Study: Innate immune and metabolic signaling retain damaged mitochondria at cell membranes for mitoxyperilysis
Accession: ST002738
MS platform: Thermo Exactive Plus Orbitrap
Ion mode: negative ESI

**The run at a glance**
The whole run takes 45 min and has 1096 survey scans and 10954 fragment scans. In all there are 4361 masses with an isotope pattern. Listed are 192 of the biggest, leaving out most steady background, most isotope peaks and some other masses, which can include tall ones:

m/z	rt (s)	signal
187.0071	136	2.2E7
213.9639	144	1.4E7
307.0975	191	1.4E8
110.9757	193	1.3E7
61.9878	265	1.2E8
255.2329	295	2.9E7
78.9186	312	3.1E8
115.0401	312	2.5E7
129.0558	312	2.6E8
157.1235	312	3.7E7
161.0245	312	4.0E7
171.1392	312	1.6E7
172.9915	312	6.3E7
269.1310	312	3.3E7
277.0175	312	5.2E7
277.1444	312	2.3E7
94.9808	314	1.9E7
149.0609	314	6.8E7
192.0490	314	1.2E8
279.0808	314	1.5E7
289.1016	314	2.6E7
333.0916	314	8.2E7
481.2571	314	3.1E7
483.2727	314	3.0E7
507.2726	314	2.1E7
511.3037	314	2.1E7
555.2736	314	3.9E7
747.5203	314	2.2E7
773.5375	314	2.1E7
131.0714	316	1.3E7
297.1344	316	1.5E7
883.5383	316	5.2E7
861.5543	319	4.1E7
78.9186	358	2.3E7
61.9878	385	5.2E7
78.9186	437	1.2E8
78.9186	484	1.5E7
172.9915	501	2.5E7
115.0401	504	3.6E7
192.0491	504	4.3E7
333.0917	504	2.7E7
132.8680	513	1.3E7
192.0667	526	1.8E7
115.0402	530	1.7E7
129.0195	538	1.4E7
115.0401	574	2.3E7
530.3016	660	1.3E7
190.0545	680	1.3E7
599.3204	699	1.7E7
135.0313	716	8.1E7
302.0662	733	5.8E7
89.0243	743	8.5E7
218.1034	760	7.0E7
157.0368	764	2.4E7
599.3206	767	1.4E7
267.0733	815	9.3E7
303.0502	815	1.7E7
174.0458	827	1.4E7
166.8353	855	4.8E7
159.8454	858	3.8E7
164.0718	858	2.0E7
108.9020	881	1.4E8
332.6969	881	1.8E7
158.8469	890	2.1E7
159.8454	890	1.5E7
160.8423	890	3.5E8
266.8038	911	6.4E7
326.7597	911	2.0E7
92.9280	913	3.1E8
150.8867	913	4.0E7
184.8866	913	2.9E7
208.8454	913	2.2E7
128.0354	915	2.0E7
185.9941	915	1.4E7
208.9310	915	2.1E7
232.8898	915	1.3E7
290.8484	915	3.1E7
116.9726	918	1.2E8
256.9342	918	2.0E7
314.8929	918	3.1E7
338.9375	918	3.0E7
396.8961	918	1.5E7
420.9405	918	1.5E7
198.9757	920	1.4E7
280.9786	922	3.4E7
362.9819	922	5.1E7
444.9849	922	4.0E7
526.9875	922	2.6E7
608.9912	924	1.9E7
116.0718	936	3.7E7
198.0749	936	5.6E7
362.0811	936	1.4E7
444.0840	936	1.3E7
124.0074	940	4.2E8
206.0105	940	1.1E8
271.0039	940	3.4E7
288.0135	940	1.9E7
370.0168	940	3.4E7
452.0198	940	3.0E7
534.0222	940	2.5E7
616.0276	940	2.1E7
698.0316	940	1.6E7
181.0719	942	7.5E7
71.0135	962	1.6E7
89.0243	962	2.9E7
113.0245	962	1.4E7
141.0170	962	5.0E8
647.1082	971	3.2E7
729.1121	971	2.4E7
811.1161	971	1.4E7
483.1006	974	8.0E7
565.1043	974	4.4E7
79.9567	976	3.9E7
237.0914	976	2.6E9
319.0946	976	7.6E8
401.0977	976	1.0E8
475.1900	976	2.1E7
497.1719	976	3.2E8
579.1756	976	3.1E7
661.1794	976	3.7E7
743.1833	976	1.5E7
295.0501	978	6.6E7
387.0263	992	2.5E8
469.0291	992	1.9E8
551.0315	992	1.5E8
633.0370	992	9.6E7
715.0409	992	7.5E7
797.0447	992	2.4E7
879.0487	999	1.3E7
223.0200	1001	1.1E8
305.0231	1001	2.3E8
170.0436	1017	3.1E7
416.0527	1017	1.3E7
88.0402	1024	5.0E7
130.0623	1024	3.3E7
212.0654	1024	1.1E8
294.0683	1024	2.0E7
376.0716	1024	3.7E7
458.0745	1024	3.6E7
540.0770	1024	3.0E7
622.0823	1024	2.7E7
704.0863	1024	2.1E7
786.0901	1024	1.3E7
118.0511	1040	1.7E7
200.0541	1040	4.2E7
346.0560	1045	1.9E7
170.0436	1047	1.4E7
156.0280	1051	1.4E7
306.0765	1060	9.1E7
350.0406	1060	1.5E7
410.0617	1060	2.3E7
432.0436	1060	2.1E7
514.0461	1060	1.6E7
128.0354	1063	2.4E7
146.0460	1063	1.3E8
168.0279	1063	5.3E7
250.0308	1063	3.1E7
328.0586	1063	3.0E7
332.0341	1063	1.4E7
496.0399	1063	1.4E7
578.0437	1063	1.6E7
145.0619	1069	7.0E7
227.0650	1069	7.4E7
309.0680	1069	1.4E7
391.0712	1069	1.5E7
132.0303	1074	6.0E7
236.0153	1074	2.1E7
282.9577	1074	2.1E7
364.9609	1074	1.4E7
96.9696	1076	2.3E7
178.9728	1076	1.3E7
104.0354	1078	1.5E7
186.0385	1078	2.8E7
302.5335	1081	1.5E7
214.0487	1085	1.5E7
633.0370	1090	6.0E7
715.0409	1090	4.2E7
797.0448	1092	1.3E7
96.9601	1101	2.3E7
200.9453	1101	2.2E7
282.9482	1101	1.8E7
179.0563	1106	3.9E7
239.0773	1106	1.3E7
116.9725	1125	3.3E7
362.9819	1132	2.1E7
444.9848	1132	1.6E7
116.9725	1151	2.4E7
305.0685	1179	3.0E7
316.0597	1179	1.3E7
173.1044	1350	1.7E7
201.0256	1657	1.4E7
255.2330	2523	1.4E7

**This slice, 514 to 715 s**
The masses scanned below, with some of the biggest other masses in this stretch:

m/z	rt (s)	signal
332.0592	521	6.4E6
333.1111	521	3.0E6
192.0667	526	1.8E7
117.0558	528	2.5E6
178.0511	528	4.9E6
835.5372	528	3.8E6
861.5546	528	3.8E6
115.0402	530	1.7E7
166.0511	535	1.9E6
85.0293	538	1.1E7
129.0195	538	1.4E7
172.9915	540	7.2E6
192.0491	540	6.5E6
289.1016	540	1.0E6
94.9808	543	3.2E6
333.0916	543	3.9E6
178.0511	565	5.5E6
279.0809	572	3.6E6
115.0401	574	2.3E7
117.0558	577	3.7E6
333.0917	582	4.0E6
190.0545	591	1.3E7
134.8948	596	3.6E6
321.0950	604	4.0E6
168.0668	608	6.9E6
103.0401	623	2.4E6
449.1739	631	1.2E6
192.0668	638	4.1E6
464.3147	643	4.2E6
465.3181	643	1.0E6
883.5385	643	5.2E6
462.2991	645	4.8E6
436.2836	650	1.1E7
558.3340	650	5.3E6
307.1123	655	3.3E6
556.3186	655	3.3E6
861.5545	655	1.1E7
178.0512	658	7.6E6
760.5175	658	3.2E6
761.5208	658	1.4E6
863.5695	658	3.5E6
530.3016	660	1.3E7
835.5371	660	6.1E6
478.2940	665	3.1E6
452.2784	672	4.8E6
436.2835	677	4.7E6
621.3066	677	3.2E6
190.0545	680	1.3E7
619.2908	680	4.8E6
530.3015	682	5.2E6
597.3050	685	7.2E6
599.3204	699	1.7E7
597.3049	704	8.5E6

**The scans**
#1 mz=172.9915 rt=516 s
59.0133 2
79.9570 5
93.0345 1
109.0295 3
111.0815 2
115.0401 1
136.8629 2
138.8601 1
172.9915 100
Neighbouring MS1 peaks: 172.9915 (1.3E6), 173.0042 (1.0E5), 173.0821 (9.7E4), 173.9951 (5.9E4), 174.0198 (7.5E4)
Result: C6H5O4S-; most likely C6H6O4S as [M-H]-. No structure assigned.
Annotated peaks: m/z 172.9915 C6H5O4S- (precursor) | m/z 109.0295 C6H5O2- | m/z 93.0345 C6H5O- | m/z 59.0133 C2H3O2-

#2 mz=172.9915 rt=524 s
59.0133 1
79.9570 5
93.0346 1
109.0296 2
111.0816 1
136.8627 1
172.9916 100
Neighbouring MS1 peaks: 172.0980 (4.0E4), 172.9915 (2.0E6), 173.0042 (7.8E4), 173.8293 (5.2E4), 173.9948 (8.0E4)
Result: C6H5O4S-; most likely C6H6O4S as [M-H]-. No structure assigned.
Annotated peaks: m/z 172.9916 C6H5O4S- (precursor) | m/z 109.0296 C6H5O2- | m/z 93.0346 C6H5O- | m/z 59.0133 C2H3O2-

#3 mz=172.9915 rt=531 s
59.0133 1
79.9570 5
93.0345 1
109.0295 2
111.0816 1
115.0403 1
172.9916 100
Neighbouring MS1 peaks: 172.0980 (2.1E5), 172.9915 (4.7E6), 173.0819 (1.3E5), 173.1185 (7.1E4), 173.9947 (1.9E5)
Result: C6H5O4S-; most likely C6H6O4S as [M-H]-. No structure assigned.
Annotated peaks: m/z 172.9916 C6H5O4S- (precursor) | m/z 109.0295 C6H5O2- | m/z 93.0345 C6H5O- | m/z 59.0133 C2H3O2-

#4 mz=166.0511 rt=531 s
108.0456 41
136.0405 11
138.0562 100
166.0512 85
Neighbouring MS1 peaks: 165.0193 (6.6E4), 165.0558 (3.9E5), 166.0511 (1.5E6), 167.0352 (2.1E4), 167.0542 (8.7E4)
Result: Putatively Pyridoxal (C8H9NO3, [M-H]-): c1(C)ncc(CO)c(C=O)c1O.
Annotated peaks: m/z 166.0512 C8H8NO3- (precursor) | m/z 138.0562 C7H8NO2- | m/z 136.0405 C7H6NO2- | m/z 108.0456 C6H6NO-

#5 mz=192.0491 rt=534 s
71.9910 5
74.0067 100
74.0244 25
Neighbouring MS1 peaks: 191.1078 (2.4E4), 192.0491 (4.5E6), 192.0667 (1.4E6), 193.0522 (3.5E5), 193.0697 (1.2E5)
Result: C10H10NOS-; most likely C10H11NOS as [M-H]-. No structure assigned.
Chance of each structure for C10H11NOS [M-H]-: N-ethanethioyl-2-phenylacetamide, CC(=S)NC(=O)Cc1ccccc1, p=20% | O=C(Cc1ccccc1)NC=CS (in silico), p=10% | other, p=70%
Annotated peaks: m/z 74.0067 C2H4NS- | m/z 71.9910 C2H2NS-

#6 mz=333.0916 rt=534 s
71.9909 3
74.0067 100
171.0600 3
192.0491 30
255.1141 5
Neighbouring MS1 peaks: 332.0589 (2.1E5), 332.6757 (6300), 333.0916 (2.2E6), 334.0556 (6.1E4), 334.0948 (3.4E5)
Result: Penicillin G, CC1(C)SC2C(NC(=O)Cc3ccccc3)C(=O)N2C1C(=O)O or a close isomer (C16H18N2O4S, [M-H]-). Likely class: Peptidomimetics.
Annotated peaks: m/z 255.1141 C15H15N2O2- | m/z 192.0491 C10H10NOS- | m/z 74.0067 C2H4NS-

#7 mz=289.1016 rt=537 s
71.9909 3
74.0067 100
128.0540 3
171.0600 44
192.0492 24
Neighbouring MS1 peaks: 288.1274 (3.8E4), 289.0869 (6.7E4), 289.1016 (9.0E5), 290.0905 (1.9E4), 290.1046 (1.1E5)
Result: C15H17N2O2S-; most likely C15H18N2O2S as [M-H]-. No structure assigned.
Chance of each structure for C15H18N2O2S [M-H]-: CC1(C)CN2C(=O)C(NC(=O)Cc3ccccc3)C2S1 (in silico), p=20% | other, p=80%
Annotated peaks: m/z 192.0492 C10H10NOS- | m/z 171.0600 C7H11N2OS- | m/z 74.0067 C2H4NS-

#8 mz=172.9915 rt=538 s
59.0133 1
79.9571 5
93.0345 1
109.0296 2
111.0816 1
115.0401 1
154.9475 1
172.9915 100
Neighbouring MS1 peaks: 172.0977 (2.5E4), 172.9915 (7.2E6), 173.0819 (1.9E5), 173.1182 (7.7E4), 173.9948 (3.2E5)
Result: C6H5O4S-; most likely C6H6O4S as [M-H]-. No structure assigned.
Annotated peaks: m/z 172.9915 C6H5O4S- (precursor) | m/z 109.0296 C6H5O2- | m/z 93.0345 C6H5O- | m/z 59.0133 C2H3O2-

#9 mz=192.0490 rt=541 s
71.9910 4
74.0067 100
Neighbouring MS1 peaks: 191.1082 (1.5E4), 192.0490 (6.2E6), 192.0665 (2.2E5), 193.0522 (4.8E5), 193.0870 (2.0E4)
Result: Comes out with scan 6, which has this ion among its fragments, so it may be a piece formed before the scan. Going by this scan only: C10H10NOS-; most likely C10H11NOS as [M-H]-. No structure assigned. Likely class: Benzene and substituted derivatives.
Chance of each structure for C10H11NOS [M-H]-: N-ethanethioyl-2-phenylacetamide, CC(=S)NC(=O)Cc1ccccc1, p=20% | O=C(Cc1ccccc1)NC=CS (in silico), p=10% | other, p=70%
Annotated peaks: m/z 74.0067 C2H4NS- | m/z 71.9910 C2H2NS-

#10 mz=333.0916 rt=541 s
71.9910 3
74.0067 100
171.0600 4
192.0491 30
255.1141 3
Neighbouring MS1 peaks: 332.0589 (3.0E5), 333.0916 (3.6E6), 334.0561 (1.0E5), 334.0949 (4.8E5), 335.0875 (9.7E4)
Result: Putatively Penicillin G (C16H18N2O4S, [M-H]-): CC1(C)SC2C(NC(=O)Cc3ccccc3)C(=O)N2C1C(=O)O Isomers are not excluded.
Annotated peaks: m/z 192.0491 C10H10NOS- | m/z 171.0600 C7H11N2OS- | m/z 74.0067 C2H4NS- | m/z 71.9910 C2H2NS-

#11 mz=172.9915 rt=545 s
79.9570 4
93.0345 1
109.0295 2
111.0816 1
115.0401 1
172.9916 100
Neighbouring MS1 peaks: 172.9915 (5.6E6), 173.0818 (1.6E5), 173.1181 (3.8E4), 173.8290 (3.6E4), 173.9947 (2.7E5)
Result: C6H5O4S-; most likely C6H6O4S as [M-H]-. No structure assigned.
Annotated peaks: m/z 172.9916 C6H5O4S- (precursor) | m/z 109.0295 C6H5O2- | m/z 93.0345 C6H5O-

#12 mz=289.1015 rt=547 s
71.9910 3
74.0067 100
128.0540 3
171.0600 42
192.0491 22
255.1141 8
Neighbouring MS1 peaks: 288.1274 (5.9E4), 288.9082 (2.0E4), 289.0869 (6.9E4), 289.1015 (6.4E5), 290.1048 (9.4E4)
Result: C15H17N2O2S-; most likely C15H18N2O2S as [M-H]-. No structure assigned.
Chance of each structure for C15H18N2O2S [M-H]-: CC1(C)CN2C(=O)C(NC(=O)Cc3ccccc3)C2S1 (in silico), p=20% | other, p=80%
Annotated peaks: m/z 255.1141 C15H15N2O2- | m/z 192.0491 C10H10NOS- | m/z 171.0600 C7H11N2OS- | m/z 74.0067 C2H4NS-

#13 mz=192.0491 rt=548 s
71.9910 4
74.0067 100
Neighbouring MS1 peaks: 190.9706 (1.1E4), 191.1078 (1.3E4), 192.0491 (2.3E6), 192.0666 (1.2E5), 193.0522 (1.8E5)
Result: This mass peaks at the same time as that of scan 6, which has this ion among its fragments, so it may be a piece formed before the scan. Without that clue: C10H10NOS-; most likely C10H11NOS as [M-H]-. No structure assigned.
Chance of each structure for C10H11NOS [M-H]-: N-ethanethioyl-2-phenylacetamide, CC(=S)NC(=O)Cc1ccccc1, p=20% | O=C(Cc1ccccc1)NC=CS (in silico), p=10% | other, p=70%
Annotated peaks: m/z 74.0067 C2H4NS- | m/z 71.9910 C2H2NS-

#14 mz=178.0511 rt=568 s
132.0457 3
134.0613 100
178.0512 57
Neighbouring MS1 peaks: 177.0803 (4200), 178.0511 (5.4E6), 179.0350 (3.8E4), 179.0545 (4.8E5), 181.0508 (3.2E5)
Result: [M-H]- of C9H9NO3, probably Hippuric acid, O=C(O)CNC(=O)c1ccccc1. A better scan would help confirm this.
Chance of each structure for C9H9NO3 [M-H]-: Hippuric acid, O=C(O)CNC(=O)c1ccccc1, p=87% | other, p=13%
Annotated peaks: m/z 178.0512 C9H8NO3- (precursor) | m/z 134.0613 C8H8NO-

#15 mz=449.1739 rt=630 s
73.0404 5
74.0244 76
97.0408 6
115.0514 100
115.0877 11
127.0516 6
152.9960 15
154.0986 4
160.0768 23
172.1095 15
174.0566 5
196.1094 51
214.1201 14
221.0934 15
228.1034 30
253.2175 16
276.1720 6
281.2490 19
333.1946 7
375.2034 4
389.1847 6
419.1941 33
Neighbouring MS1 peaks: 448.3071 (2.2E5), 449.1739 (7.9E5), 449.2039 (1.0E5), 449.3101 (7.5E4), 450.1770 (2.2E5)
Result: Fragments with one fitting formula: 172.1095 C7H14N3O2-, 127.0516 C5H7N2O2-, 115.0877 C5H11N2O-, 115.0514 C4H7N2O2-, 97.0408 C4H5N2O-, 74.0244 C2H4NO2-. Often a marker: 74.0244 (glycinate); isomers are possible. No confident formula. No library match.

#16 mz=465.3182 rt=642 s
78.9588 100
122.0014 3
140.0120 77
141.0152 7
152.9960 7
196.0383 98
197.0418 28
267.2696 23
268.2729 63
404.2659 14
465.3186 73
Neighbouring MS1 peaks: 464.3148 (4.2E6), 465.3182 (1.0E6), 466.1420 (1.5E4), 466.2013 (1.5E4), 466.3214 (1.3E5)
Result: Ion formula C23H47NO6P-; adduct and structure open. What was isolated is the M+1 isotope of that ion.

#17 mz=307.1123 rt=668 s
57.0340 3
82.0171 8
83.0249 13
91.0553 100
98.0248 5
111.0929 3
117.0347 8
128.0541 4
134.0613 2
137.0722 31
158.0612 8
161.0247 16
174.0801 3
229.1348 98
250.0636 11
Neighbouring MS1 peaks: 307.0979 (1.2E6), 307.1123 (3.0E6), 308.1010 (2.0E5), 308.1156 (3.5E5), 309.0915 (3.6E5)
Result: [M-H]- of C15H20N2O3S; best candidate, uncertain: benzylpenilloic acid, CC1(C)SC(CNC(=O)Cc2ccccc2)NC1C(=O)O. Likely class: Carboxylic acids and derivatives.
Chance of each structure for C15H20N2O3S [M-H]-: benzylpenilloic acid, CC1(C)SC(CNC(=O)Cc2ccccc2)NC1C(=O)O, p=56% | CC1(C)CNC(C(NC(=O)Cc2ccccc2)C(=O)O)S1, p=3% | other, p=41%
Annotated peaks: m/z 229.1348 C14H17N2O- | m/z 161.0247 C9H5O3- | m/z 158.0612 C10H8NO- | m/z 137.0722 C7H9N2O- | m/z 128.0541 C6H10NS- | m/z 117.0347 C8H5O- | m/z 98.0248 C4H4NO2- | m/z 91.0553 C7H7- | m/z 83.0249 C3H3N2O-

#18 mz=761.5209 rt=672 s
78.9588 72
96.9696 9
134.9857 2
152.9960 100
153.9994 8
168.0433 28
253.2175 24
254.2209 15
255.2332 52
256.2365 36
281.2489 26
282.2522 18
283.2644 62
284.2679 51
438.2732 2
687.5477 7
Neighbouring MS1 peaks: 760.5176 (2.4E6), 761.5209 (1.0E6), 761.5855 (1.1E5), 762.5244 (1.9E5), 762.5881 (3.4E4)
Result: Probably PS 34:1, C40H76NO10P, as [M-H]-. What was isolated is the M+1 isotope of that ion.

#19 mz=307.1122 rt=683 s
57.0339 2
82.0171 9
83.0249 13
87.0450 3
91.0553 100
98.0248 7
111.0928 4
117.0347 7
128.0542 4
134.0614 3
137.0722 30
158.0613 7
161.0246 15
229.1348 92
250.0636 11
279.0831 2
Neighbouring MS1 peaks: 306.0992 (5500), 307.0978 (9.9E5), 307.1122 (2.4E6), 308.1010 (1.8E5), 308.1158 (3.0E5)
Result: [M-H]- of C15H20N2O3S; best candidate, uncertain: benzylpenilloic acid, CC1(C)SC(CNC(=O)Cc2ccccc2)NC1C(=O)O.
Chance of each structure for C15H20N2O3S [M-H]-: benzylpenilloic acid, CC1(C)SC(CNC(=O)Cc2ccccc2)NC1C(=O)O, p=56% | CC1(C)CNC(C(NC(=O)Cc2ccccc2)C(=O)O)S1, p=3% | other, p=41%
Annotated peaks: m/z 229.1348 C14H17N2O- | m/z 161.0246 C9H5O3- | m/z 158.0613 C10H8NO- | m/z 137.0722 C7H9N2O- | m/z 128.0542 C6H10NS- | m/z 117.0347 C8H5O- | m/z 98.0248 C4H4NO2- | m/z 91.0553 C7H7- | m/z 83.0249 C3H3N2O-

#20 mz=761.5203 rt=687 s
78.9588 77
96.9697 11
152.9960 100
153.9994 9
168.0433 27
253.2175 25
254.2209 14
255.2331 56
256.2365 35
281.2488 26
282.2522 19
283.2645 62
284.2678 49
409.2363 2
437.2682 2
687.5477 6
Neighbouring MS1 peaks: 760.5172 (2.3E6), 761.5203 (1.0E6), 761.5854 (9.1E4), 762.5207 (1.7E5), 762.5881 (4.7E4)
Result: Probably PS 34:1, C40H76NO10P, as [M-H]-. What was isolated is the M+1 isotope of that ion.

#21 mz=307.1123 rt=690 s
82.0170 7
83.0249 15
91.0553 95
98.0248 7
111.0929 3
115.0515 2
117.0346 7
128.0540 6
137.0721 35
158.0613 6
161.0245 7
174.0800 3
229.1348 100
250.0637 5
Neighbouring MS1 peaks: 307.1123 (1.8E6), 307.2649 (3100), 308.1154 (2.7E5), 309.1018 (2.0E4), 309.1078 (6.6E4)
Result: [M-H]- of C15H20N2O3S; best candidate, uncertain: benzylpenilloic acid, CC1(C)SC(CNC(=O)Cc2ccccc2)NC1C(=O)O.
Chance of each structure for C15H20N2O3S [M-H]-: benzylpenilloic acid, CC1(C)SC(CNC(=O)Cc2ccccc2)NC1C(=O)O, p=56% | CC1(C)CNC(C(NC(=O)Cc2ccccc2)C(=O)O)S1, p=3% | other, p=41%
Annotated peaks: m/z 229.1348 C14H17N2O- | m/z 161.0245 C9H5O3- | m/z 158.0613 C10H8NO- | m/z 137.0721 C7H9N2O- | m/z 128.0540 C6H10NS- | m/z 117.0346 C8H5O- | m/z 98.0248 C4H4NO2- | m/z 91.0553 C7H7- | m/z 83.0249 C3H3N2O-

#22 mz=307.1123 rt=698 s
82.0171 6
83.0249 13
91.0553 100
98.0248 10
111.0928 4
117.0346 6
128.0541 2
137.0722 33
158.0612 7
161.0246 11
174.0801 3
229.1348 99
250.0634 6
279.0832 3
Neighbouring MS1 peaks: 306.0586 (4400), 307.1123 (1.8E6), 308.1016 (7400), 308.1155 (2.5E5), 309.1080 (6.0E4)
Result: [M-H]- of C15H20N2O3S; best candidate, uncertain: benzylpenilloic acid, CC1(C)SC(CNC(=O)Cc2ccccc2)NC1C(=O)O.
Chance of each structure for C15H20N2O3S [M-H]-: benzylpenilloic acid, CC1(C)SC(CNC(=O)Cc2ccccc2)NC1C(=O)O, p=56% | CC1(C)CNC(C(NC(=O)Cc2ccccc2)C(=O)O)S1, p=3% | other, p=41%
Annotated peaks: m/z 229.1348 C14H17N2O- | m/z 161.0246 C9H5O3- | m/z 158.0612 C10H8NO- | m/z 137.0722 C7H9N2O- | m/z 117.0346 C8H5O- | m/z 111.0928 C6H11N2- | m/z 98.0248 C4H4NO2- | m/z 91.0553 C7H7- | m/z 83.0249 C3H3N2O-

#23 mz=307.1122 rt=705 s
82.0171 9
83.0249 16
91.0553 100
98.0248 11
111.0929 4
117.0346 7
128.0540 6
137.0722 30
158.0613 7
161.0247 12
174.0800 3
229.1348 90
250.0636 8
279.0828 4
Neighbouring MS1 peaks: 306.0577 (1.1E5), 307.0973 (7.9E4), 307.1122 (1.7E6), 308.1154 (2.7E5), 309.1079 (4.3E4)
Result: [M-H]- of C15H20N2O3S; best candidate, uncertain: benzylpenilloic acid, CC1(C)SC(CNC(=O)Cc2ccccc2)NC1C(=O)O.
Chance of each structure for C15H20N2O3S [M-H]-: benzylpenilloic acid, CC1(C)SC(CNC(=O)Cc2ccccc2)NC1C(=O)O, p=56% | CC1(C)CNC(C(NC(=O)Cc2ccccc2)C(=O)O)S1, p=3% | other, p=41%
Annotated peaks: m/z 229.1348 C14H17N2O- | m/z 161.0247 C9H5O3- | m/z 158.0613 C10H8NO- | m/z 137.0722 C7H9N2O- | m/z 128.0540 C6H10NS- | m/z 117.0346 C8H5O- | m/z 98.0248 C4H4NO2- | m/z 91.0553 C7H7- | m/z 83.0249 C3H3N2O-

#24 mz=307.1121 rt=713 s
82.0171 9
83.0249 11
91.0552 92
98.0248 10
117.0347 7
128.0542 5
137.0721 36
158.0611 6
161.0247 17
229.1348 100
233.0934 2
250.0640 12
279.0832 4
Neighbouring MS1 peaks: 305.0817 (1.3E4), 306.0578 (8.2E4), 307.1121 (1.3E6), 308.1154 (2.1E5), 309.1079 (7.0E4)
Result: [M-H]- of C15H20N2O3S; best candidate, uncertain: benzylpenilloic acid, CC1(C)SC(CNC(=O)Cc2ccccc2)NC1C(=O)O.
Chance of each structure for C15H20N2O3S [M-H]-: benzylpenilloic acid, CC1(C)SC(CNC(=O)Cc2ccccc2)NC1C(=O)O, p=56% | CC1(C)CNC(C(NC(=O)Cc2ccccc2)C(=O)O)S1, p=3% | other, p=41%
Annotated peaks: m/z 229.1348 C14H17N2O- | m/z 161.0247 C9H5O3- | m/z 158.0611 C10H8NO- | m/z 137.0721 C7H9N2O- | m/z 128.0542 C6H10NS- | m/z 117.0347 C8H5O- | m/z 98.0248 C4H4NO2- | m/z 91.0552 C7H7- | m/z 83.0249 C3H3N2O-

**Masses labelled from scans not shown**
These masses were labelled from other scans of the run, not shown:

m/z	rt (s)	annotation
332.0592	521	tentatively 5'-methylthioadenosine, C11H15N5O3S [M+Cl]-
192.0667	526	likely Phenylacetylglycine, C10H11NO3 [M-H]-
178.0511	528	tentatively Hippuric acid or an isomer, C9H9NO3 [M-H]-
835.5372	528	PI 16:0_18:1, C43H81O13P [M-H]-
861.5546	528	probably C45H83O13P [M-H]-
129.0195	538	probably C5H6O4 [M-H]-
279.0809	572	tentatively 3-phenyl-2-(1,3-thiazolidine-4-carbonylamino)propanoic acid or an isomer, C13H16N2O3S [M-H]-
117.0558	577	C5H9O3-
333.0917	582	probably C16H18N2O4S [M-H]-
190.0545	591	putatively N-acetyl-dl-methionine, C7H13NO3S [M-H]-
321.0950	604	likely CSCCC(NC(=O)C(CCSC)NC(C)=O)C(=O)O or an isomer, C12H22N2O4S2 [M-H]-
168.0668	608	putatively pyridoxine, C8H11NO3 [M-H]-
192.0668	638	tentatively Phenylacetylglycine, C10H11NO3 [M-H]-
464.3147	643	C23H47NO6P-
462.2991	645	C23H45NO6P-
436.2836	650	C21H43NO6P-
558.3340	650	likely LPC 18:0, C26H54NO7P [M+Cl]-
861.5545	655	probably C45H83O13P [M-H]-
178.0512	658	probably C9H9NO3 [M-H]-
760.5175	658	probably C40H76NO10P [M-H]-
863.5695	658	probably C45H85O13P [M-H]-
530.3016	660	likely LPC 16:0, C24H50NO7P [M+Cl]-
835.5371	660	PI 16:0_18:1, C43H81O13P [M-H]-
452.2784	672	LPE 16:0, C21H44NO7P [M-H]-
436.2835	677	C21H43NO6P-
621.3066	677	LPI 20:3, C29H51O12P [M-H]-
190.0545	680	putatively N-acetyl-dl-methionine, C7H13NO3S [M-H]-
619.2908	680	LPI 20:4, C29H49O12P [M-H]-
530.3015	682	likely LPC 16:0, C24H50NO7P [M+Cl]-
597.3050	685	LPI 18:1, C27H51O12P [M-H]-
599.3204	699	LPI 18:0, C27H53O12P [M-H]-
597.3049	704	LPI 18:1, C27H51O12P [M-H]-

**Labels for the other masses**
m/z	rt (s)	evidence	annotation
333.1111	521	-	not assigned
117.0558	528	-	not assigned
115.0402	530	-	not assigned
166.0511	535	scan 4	putatively Pyridoxal, C8H9NO3 [M-H]-
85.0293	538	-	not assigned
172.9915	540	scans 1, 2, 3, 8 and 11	probably C6H6O4S [M-H]-
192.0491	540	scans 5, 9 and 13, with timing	C10H10NOS-, probably an in-source fragment of the molecule that gives 333.0916 (Penicillin G or an isomer)
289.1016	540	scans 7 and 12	probably C15H18N2O2S [M-H]-
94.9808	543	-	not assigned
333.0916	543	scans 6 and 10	Penicillin G or an isomer, C16H18N2O4S [M-H]-
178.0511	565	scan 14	likely Hippuric acid, C9H9NO3 [M-H]-
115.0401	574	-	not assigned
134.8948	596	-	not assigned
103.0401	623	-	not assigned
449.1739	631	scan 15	not assigned
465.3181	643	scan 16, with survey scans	probably an isotope peak of 464.3147
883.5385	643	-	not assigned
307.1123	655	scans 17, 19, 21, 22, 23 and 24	tentatively benzylpenilloic acid, C15H20N2O3S [M-H]-
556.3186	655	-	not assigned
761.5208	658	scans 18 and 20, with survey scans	probably an isotope peak of 760.5175
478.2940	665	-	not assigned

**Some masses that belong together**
- At 543 s, 2 masses probably come from one molecule, Penicillin G or an isomer (C16H18N2O4S): 333.0916 [M-H]- and 192.0491 fragment.